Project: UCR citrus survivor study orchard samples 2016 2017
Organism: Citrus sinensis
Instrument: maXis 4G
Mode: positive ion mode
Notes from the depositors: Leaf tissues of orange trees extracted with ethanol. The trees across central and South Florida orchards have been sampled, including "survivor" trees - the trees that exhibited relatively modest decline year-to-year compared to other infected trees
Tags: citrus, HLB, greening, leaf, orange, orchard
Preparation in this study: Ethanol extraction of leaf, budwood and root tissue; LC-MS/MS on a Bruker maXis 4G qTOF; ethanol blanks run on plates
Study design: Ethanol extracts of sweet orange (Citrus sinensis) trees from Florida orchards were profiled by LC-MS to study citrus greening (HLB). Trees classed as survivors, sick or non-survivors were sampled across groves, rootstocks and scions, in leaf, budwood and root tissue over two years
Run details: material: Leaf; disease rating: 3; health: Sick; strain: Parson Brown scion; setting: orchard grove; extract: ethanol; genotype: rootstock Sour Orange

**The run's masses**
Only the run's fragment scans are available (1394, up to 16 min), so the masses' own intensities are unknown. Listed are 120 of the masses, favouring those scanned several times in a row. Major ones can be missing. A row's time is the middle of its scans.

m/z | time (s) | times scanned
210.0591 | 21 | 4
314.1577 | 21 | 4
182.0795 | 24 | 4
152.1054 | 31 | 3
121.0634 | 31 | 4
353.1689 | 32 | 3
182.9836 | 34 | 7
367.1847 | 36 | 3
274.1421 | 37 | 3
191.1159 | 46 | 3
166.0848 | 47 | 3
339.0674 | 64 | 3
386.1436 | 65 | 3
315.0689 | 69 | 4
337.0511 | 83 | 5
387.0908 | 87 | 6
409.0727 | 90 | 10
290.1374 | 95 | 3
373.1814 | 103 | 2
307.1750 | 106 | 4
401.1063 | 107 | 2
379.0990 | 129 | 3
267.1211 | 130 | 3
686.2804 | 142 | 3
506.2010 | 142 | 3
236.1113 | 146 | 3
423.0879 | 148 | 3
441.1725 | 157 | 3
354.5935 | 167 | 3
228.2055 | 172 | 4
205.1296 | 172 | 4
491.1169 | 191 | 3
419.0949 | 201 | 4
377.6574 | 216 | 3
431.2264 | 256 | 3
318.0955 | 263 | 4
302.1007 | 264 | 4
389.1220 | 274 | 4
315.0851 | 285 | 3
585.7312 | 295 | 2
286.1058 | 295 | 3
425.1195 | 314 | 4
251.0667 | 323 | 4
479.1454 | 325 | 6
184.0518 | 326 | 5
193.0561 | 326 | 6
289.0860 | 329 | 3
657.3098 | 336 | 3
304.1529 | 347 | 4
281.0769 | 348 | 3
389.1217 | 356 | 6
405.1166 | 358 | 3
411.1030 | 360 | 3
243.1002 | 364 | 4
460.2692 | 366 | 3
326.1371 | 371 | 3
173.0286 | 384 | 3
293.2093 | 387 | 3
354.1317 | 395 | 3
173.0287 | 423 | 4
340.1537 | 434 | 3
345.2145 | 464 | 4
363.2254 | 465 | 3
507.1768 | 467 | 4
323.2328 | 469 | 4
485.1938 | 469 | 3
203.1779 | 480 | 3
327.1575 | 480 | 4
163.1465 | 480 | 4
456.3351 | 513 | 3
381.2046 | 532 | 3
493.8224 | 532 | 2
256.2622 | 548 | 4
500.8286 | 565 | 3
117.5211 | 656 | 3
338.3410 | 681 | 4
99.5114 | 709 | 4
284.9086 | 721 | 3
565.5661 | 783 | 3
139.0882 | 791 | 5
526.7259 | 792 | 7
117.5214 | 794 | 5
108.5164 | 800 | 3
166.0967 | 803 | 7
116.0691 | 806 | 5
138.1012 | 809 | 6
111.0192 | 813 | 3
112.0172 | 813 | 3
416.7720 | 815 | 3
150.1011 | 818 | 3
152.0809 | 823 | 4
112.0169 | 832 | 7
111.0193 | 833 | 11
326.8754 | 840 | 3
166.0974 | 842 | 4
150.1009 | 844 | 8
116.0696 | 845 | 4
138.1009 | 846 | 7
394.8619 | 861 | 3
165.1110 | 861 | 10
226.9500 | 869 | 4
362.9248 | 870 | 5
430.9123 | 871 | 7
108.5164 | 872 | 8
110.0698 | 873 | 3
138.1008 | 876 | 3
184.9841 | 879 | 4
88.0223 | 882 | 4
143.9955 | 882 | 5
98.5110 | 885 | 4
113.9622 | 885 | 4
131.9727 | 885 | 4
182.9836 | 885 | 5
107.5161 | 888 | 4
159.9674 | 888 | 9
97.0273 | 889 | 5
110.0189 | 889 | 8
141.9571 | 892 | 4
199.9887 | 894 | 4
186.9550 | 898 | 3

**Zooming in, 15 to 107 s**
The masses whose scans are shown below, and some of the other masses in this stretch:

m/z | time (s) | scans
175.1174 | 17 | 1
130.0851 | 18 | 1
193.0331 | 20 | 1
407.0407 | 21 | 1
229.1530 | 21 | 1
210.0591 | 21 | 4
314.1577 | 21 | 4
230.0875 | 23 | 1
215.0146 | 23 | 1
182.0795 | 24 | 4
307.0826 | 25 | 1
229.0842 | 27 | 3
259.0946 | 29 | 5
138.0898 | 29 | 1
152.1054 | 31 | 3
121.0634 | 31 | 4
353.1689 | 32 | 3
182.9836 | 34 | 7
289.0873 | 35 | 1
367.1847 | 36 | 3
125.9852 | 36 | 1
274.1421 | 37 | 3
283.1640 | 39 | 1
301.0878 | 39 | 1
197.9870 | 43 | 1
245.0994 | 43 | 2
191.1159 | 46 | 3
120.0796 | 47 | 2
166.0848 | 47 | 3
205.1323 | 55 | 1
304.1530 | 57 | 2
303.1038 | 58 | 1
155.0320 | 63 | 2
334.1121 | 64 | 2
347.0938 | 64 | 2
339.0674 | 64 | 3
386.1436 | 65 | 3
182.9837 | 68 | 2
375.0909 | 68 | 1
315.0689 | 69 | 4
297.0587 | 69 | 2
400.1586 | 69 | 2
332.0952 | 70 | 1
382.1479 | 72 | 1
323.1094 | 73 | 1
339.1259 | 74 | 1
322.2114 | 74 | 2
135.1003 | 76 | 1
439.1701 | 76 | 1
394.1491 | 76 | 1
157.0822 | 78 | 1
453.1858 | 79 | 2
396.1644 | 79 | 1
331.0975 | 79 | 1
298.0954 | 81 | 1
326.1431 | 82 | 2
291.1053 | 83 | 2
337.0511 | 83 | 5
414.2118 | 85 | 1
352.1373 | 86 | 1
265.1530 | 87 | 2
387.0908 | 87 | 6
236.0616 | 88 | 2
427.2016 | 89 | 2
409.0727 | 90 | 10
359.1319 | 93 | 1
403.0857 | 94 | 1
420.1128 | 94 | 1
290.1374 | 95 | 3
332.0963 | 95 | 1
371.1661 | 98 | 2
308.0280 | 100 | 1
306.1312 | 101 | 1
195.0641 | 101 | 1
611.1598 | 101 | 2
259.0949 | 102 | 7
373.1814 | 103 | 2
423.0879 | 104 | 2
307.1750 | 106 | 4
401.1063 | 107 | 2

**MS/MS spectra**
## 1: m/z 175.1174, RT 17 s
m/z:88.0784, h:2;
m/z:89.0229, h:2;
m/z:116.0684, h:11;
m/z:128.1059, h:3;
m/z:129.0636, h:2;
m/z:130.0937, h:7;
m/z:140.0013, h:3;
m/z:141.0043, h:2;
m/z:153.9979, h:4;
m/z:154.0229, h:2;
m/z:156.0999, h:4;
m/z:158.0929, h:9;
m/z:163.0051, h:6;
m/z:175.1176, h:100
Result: Ion formula C6H15N4O2+; adduct and structure open. This scan alone may not settle the call.

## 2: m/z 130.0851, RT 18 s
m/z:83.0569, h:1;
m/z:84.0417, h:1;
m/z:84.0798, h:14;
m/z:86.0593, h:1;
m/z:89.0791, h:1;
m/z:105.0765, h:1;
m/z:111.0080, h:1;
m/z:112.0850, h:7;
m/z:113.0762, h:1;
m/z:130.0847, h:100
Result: Likely formula C6H11NO2 ([M+H]+, ion C6H12NO2+). This scan alone may not settle the call. Estimated probability 0.83.
Annotated peaks: 84.0798 C5H10N+; 86.0593 C4H8NO+; 130.0847 precursor

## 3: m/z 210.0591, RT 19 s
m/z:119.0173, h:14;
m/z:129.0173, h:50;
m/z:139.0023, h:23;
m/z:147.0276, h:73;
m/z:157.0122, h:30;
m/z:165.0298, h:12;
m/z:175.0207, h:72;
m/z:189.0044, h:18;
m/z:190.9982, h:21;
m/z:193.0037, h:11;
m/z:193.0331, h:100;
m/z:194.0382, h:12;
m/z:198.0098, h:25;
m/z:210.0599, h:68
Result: Ion formula C6H12NO7+; adduct and structure open. This scan alone may not settle the call. Estimated probability 0.97.
Structure candidates for C6H8O7 [M+NH4]+, most likely first: Citric acid, O=C(O)CC(O)(CC(=O)O)C(=O)O: 0.21; other: 0.79
Annotated peaks: 129.0173 C5H5O4+; 147.0276 C5H7O5+; 157.0122 C6H5O5+; 193.0331 C6H9O7+; 210.0599 precursor

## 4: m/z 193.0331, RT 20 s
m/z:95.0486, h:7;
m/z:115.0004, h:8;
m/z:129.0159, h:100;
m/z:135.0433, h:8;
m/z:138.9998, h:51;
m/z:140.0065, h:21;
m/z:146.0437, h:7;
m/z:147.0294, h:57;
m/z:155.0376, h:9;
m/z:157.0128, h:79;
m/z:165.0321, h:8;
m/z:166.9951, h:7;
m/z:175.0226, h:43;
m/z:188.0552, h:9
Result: Ion formula C6H9O7+; adduct and structure open. This scan alone may not settle the call. Estimated probability 0.97.
Annotated peaks: 147.0294 C5H7O5+; 157.0128 C6H5O5+; 175.0226 C6H7O6+

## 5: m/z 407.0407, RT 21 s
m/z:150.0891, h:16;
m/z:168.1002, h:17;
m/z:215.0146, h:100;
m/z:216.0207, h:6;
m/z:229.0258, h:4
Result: Tentative composition C12H16NaO14+. Another ion of the same compound would help confirm this. Estimated probability 0.77.
Annotated peaks: 215.0146 C6H8NaO7+

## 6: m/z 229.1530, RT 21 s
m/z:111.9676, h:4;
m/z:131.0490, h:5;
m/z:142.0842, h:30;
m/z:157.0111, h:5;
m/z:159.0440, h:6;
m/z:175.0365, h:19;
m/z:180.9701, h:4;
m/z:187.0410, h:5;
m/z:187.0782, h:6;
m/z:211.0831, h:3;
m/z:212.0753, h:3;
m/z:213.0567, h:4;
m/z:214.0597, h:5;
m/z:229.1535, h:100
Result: Tentative composition C11H21N2O3+. This scan alone may not settle the call.

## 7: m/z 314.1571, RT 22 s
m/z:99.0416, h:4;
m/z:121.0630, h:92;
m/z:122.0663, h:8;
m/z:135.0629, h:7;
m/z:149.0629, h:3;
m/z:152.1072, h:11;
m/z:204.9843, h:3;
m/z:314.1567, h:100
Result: Ion formula C15H24NO6+; adduct and structure open. This scan alone may not settle the call.

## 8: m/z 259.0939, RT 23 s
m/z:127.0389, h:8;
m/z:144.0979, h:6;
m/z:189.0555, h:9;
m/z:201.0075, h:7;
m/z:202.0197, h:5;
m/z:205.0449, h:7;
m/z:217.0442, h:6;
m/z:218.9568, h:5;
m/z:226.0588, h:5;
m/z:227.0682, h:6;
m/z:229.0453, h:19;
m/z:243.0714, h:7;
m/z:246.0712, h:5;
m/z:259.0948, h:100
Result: Tentative composition C13H16NaO4+.

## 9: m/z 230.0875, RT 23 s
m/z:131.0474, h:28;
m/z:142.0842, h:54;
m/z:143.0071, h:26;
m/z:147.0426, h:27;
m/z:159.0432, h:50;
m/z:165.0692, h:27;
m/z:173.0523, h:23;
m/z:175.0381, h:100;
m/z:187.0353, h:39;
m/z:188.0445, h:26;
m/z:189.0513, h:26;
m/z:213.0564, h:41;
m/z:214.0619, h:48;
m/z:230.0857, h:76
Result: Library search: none. No confident formula.

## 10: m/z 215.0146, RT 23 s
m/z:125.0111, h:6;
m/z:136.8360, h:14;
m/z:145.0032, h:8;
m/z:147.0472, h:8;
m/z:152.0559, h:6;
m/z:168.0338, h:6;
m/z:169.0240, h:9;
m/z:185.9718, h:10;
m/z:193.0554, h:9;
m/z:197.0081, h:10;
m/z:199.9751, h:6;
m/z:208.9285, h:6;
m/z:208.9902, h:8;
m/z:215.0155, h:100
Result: Tentative composition C6H8NaO7+. Another ion of the same compound would help confirm this.

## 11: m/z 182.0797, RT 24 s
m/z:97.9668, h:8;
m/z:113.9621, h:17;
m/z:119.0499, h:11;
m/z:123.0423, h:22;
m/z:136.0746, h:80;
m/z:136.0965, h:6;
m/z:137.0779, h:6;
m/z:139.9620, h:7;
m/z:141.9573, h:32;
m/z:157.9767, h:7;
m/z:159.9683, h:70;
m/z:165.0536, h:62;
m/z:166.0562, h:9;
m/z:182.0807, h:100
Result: Best structure, with high confidence: Tyrosine, NC(Cc1ccc(O)cc1)C(=O)O (C9H11NO3, [M+H]+).

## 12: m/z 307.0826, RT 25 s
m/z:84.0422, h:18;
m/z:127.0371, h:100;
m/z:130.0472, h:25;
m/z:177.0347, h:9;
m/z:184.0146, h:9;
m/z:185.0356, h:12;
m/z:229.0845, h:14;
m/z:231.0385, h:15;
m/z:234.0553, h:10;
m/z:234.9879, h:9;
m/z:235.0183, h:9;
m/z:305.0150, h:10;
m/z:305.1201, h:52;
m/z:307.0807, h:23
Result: Tentative composition C15H15O7+. This spectrum alone may not be enough to confirm it. Much of the strong signal is not assigned to this ion.

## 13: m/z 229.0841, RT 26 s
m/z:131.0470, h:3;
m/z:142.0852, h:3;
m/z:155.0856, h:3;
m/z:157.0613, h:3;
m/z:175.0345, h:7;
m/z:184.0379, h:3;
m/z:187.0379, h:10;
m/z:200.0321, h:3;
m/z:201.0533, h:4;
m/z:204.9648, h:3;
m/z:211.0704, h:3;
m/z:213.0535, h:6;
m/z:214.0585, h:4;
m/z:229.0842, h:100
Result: Ion formula C14H13O3+; adduct and structure open. This scan alone may not settle the call.

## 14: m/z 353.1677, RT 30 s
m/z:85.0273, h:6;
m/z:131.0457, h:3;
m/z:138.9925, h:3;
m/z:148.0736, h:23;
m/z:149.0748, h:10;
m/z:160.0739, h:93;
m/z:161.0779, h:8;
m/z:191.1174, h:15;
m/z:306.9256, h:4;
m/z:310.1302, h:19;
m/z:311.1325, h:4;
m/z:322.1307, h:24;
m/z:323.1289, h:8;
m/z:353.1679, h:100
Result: Tentatively CNCCc1c[nH]c2ccc(OC3OC(CO)C(O)C(O)C3O)cc12 or a related isomer (C17H24N2O6, [M+H]+). Estimated probability 0.61.
Annotated peaks: 85.0273 C4H5O2+; 191.1174 C11H15N2O+; 310.1302 C15H20NO6+; 322.1307 C16H20NO6+; 353.1679 precursor

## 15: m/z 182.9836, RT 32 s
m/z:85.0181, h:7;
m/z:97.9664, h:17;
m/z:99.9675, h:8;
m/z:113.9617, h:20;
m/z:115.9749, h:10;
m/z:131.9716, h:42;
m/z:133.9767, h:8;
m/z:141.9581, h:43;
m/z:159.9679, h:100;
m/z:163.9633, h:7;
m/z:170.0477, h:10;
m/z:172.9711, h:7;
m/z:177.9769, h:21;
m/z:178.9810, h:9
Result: Likely inorganic or metal-containing ion. Estimated probability 0.80.

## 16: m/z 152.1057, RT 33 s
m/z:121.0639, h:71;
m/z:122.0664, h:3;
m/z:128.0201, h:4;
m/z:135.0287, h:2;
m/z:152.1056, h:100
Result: Tentative composition C9H14NO+. This scan alone may not settle the call. Estimated probability 0.85.
Annotated peaks: 121.0639 C8H9O+; 152.1056 precursor

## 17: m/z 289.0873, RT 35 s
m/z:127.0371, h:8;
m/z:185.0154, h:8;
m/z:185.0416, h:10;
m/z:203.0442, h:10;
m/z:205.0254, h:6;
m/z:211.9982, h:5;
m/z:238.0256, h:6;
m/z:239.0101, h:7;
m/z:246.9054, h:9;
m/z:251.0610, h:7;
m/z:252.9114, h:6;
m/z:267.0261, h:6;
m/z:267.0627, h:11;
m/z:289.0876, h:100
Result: Tentative composition C10H18NaO8+. This scan alone may not settle the call.

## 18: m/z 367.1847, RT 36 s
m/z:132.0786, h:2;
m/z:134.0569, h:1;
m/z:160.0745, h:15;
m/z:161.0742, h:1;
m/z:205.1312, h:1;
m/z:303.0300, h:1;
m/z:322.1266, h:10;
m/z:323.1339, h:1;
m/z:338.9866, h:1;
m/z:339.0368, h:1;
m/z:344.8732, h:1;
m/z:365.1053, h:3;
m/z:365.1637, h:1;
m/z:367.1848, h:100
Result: Tentatively CN(C)CCc1c[nH]c2ccc(OC3OC(CO)C(O)C(O)C3O)cc12 or a related isomer (C18H26N2O6, [M+H]+). Estimated probability 0.52.
Annotated peaks: 160.0745 C10H10NO+; 322.1266 C16H20NO6+; 367.1848 precursor

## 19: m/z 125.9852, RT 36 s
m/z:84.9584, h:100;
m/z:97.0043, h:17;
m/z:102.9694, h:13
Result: Likely calcium adduct ion: CaC3H4NO2+. This scan alone may not settle the call. Estimated probability 0.83.

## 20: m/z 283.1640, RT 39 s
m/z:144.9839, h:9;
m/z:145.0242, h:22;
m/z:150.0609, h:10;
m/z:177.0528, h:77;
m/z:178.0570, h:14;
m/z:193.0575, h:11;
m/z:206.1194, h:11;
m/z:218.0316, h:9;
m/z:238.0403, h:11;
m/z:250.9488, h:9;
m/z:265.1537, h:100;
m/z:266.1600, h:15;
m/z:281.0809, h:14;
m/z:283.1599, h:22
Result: Tentative composition C14H23N2O4+. This scan alone may not settle the call.

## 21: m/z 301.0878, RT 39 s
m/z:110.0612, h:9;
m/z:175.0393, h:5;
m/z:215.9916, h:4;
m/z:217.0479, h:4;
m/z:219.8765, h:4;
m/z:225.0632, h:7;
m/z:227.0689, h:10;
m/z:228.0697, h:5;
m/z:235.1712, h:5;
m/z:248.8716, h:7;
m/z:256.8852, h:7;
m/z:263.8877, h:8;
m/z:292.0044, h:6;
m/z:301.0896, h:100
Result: Tentative composition C11H18NaO8+. Another ion of the same compound would help confirm this.

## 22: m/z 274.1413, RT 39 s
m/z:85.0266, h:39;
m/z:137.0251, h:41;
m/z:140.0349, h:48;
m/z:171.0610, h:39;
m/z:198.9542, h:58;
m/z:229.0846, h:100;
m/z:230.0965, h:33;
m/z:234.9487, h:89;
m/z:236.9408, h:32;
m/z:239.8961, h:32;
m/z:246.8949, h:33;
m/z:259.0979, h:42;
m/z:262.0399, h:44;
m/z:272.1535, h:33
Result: Tentative composition C16H20NO3+. This scan alone may not settle the call. Much of the strong signal is not assigned to this ion.

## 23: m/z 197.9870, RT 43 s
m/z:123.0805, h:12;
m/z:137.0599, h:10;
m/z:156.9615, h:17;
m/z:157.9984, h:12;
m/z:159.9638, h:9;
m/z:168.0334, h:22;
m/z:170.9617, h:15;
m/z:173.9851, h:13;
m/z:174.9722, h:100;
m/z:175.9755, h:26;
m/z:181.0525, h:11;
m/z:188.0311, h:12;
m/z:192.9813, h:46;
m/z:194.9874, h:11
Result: Likely inorganic or metal-containing ion. This scan alone may not settle the call. Estimated probability 0.74.

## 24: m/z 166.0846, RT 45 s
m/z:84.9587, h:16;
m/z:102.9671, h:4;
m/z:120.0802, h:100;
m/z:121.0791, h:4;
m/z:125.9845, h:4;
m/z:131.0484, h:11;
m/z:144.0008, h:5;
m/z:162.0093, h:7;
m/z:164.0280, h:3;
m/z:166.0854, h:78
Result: [M+H]+ of C9H11NO2; best candidate, uncertain: Phenylalanine, NC(Cc1ccccc1)C(=O)O. This scan alone may not settle the call. Estimated probability 0.65.
Structure candidates for C9H11NO2 [M+H]+, most likely first: Phenylalanine, NC(Cc1ccccc1)C(=O)O: 0.65; other: 0.35
Annotated peaks: 120.0802 C8H10N+; 131.0484 C9H7O+; 166.0854 precursor

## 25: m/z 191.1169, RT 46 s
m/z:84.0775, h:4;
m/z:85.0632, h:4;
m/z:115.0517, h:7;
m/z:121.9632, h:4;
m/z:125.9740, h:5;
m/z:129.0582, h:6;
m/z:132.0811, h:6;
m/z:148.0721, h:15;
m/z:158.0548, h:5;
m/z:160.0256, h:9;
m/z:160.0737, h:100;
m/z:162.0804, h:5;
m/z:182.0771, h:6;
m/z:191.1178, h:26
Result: Ion formula C11H15N2O+; adduct and structure open. This scan alone may not settle the call. Much of the strong signal is not assigned to this ion.

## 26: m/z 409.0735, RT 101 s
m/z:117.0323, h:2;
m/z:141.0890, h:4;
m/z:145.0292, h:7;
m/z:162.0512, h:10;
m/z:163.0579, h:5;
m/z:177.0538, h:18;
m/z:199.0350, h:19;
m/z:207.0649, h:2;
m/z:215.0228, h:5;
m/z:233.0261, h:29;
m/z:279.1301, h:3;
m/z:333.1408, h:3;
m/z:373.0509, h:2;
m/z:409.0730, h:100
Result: Likely O-Feruloylgalactaric acid, COc1cc(C=CC(=O)OC(C(=O)O)C(O)C(O)C(O)C(=O)O)ccc1O or a close isomer (C16H18O11, [M+Na]+). This scan alone may not settle the call. Estimated probability 0.85.
Structure candidates for C16H18O11 [M+Na]+, most likely first: O-Feruloylgalactaric acid, COc1cc(C=CC(=O)OC(C(=O)O)C(O)C(O)C(O)C(=O)O)ccc1O: 0.47; other: 0.53
Annotated peaks: 145.0292 C9H5O2+; 177.0538 C10H9O3+; 199.0350 C10H8NaO3+; 207.0649 C11H11O4+; 233.0261 C6H10NaO8+; 409.0730 precursor

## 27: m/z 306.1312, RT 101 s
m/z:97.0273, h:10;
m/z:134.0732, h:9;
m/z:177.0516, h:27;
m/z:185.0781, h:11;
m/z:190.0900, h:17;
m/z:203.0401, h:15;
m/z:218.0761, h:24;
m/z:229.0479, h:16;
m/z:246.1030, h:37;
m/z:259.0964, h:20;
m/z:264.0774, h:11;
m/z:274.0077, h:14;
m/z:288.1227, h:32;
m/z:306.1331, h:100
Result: Tentative composition C16H20NO5+. This scan alone may not settle the call.

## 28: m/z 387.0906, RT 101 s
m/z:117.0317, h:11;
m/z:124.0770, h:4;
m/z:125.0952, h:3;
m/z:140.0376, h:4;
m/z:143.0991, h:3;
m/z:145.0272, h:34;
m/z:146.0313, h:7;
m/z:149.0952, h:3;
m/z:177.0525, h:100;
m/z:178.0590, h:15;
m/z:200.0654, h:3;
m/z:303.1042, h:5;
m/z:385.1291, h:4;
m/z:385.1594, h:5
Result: Elutes with scan 26, and together they fit one molecule, C16H18O11, as [M+Na]+ there and [M+H]+ here. That would make the ion C16H19O11+.

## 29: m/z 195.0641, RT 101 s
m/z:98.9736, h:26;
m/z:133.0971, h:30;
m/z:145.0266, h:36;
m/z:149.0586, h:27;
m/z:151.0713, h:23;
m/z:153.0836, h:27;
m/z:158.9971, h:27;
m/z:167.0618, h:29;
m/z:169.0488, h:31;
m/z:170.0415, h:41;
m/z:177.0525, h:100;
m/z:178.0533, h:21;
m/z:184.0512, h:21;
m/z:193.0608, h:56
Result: Tentative composition C10H11O4+.

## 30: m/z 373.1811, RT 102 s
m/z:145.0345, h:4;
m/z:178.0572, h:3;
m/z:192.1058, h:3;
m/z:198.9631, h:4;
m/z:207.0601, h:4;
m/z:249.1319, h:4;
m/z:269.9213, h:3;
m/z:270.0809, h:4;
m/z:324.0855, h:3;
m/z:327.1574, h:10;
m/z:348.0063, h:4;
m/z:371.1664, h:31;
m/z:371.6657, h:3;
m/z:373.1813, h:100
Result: Tentative composition C16H30NaO8+. Another ion of the same compound would help confirm this.

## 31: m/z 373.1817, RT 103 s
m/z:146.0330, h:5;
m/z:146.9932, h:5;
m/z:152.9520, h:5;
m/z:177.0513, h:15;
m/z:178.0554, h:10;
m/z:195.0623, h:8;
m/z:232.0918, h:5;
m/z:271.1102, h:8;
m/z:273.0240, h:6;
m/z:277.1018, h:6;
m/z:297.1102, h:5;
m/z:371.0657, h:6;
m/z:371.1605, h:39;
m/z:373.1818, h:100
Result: Tentative composition C16H30NaO8+. Another ion of the same compound would help confirm this.

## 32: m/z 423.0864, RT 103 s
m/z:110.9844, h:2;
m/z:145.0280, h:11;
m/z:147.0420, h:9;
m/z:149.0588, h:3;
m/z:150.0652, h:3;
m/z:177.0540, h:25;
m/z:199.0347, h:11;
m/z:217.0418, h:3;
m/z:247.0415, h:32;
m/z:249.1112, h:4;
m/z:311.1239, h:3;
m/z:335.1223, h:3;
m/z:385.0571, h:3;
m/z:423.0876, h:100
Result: Likely formula C17H20O11 ([M+Na]+, ion C17H20NaO11+). This scan alone may not settle the call. Estimated probability 0.76.
Structure candidates for C17H20O11 [M+Na]+, most likely first: COc1cc(C=CC(=O)OC(C(=O)O)C(O)C(OC)C(O)C(=O)O)ccc1O: 0.17; other: 0.83
Annotated peaks: 145.0280 C9H5O2+; 147.0420 C7H8NaO2+; 149.0588 C9H9O2+; 177.0540 C10H9O3+; 199.0347 C10H8NaO3+; 247.0415 C7H12NaO8+; 423.0876 precursor

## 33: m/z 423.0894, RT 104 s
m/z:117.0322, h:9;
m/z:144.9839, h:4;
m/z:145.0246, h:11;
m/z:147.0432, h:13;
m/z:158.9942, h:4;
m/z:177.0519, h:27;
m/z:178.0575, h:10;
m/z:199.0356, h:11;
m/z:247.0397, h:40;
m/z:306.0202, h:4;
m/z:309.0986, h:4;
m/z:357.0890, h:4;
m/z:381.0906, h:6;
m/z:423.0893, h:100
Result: Likely formula C17H20O11 ([M+Na]+, ion C17H20NaO11+). Estimated probability 0.74.
Structure candidates for C17H20O11 [M+Na]+, most likely first: COc1cc(C=CC(=O)OC(C(=O)O)C(O)C(OC)C(O)C(=O)O)ccc1O: 0.32; COC(=O)C(O)C(O)C(OC(=O)C=Cc1ccc(O)c(OC)c1)C(O)C(=O)O (in silico): 0.03; other: 0.65
Annotated peaks: 145.0246 C7H6NaO2+; 147.0432 C9H7O2+; 177.0519 C8H10NaO3+; 199.0356 C10H8NaO3+; 309.0986 C15H17O7+; 423.0893 precursor

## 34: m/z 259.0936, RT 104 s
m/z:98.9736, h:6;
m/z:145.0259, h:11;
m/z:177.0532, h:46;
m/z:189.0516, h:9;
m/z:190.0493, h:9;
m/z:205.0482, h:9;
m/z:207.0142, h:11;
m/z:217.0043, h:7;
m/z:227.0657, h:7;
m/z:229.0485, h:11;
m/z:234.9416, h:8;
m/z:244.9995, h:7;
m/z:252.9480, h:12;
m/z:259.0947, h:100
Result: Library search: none. No confident formula. Mass differences fit CH4O to 227.0657.

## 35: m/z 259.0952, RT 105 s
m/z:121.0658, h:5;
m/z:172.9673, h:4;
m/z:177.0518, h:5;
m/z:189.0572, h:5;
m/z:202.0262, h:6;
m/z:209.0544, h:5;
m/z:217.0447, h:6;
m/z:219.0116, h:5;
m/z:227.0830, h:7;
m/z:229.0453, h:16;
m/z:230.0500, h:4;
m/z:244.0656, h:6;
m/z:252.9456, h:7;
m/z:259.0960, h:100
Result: Ion formula C15H15O4+; adduct and structure open. This scan alone may not settle the call.

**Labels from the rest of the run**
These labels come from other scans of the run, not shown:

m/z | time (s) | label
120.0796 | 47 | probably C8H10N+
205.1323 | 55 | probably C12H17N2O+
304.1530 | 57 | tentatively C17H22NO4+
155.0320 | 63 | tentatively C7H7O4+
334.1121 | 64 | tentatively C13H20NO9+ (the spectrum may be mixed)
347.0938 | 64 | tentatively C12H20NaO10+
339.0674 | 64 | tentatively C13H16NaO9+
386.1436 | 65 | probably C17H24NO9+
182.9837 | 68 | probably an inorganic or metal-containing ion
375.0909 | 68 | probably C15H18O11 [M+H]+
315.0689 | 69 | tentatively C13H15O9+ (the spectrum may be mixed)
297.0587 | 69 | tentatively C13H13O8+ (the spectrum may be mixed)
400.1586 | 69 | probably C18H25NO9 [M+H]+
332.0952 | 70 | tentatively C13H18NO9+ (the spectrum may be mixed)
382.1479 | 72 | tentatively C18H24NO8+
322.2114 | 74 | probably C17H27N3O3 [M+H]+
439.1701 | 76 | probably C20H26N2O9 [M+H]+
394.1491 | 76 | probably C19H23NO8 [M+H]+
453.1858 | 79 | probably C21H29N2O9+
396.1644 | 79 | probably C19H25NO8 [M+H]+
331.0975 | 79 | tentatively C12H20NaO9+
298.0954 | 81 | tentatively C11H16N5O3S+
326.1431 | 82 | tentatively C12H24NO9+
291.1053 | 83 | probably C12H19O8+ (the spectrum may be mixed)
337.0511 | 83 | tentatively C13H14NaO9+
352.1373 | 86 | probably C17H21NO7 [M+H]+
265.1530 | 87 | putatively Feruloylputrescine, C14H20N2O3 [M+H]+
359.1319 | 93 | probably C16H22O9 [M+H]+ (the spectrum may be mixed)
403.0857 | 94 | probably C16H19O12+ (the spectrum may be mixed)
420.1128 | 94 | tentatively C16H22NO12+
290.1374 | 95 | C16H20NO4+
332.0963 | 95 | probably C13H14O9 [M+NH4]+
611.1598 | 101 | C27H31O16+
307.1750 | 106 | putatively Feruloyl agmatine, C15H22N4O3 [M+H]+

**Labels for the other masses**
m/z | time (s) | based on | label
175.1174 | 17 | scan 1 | probably C6H15N4O2+
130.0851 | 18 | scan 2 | probably C6H11NO2 [M+H]+
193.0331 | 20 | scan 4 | probably C6H9O7+
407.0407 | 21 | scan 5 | tentatively C12H16NaO14+
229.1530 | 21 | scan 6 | tentatively C11H21N2O3+
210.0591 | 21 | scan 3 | probably C6H12NO7+
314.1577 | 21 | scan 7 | probably C15H24NO6+
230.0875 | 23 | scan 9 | unlabelled
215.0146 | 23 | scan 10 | tentatively C6H8NaO7+
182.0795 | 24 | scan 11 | likely Tyrosine, C9H11NO3 [M+H]+
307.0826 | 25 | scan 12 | tentatively C15H15O7+ (the spectrum may be mixed)
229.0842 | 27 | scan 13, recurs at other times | probably C14H13O3+ (perhaps background, or a peak's tail)
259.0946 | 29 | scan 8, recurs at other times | tentatively C13H16NaO4+ (perhaps background, or a peak's tail)
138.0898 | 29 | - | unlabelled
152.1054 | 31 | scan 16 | tentatively C9H14NO+
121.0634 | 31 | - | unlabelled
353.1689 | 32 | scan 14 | tentatively CNCCc1c[nH]c2ccc(OC3OC(CO)C(O)C(O)C3O)cc12 or an isomer, C17H24N2O6 [M+H]+
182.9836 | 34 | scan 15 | probably an inorganic or metal-containing ion
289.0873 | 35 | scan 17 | tentatively C10H18NaO8+
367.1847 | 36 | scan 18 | tentatively CN(C)CCc1c[nH]c2ccc(OC3OC(CO)C(O)C(O)C3O)cc12 or an isomer, C18H26N2O6 [M+H]+
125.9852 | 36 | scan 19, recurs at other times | probably a calcium adduct ion (perhaps background, or a peak's tail)
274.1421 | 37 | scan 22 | tentatively C16H20NO3+ (the spectrum may be mixed)
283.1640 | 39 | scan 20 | tentatively C14H23N2O4+
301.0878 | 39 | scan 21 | tentatively C11H18NaO8+
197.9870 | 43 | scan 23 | probably an inorganic or metal-containing ion
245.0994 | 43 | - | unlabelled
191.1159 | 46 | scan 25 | probably C11H15N2O+ (the spectrum may be mixed)
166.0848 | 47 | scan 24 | tentatively Phenylalanine, C9H11NO2 [M+H]+
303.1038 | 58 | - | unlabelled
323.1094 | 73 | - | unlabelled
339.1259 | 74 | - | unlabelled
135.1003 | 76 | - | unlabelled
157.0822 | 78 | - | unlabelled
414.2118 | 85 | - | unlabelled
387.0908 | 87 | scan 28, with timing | probably [M+H]+ of the molecule that gives 409.0727 (likely O-Feruloylgalactaric acid or an isomer)
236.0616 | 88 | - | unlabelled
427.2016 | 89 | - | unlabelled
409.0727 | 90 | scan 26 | likely O-Feruloylgalactaric acid or an isomer, C16H18O11 [M+Na]+
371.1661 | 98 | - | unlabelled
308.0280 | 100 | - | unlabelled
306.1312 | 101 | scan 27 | tentatively C16H20NO5+
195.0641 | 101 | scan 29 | tentatively C10H11O4+
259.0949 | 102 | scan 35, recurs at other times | probably C15H15O4+ (perhaps background, or a peak's tail)
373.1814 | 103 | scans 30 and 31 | tentatively C16H30NaO8+
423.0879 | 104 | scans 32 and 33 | probably C17H20O11 [M+Na]+
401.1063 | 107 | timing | probably [M+H]+ of the molecule that gives 423.0879 (C17H20O11)

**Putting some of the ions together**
- At 90 s, 2 masses probably come from one molecule, likely O-Feruloylgalactaric acid or an isomer (C16H18O11): 409.0727 [M+Na]+ and 387.0908 [M+H]+.
- At 104 s, 2 masses probably come from one molecule, C17H20O11: 423.0879 [M+Na]+ and 401.1063 [M+H]+.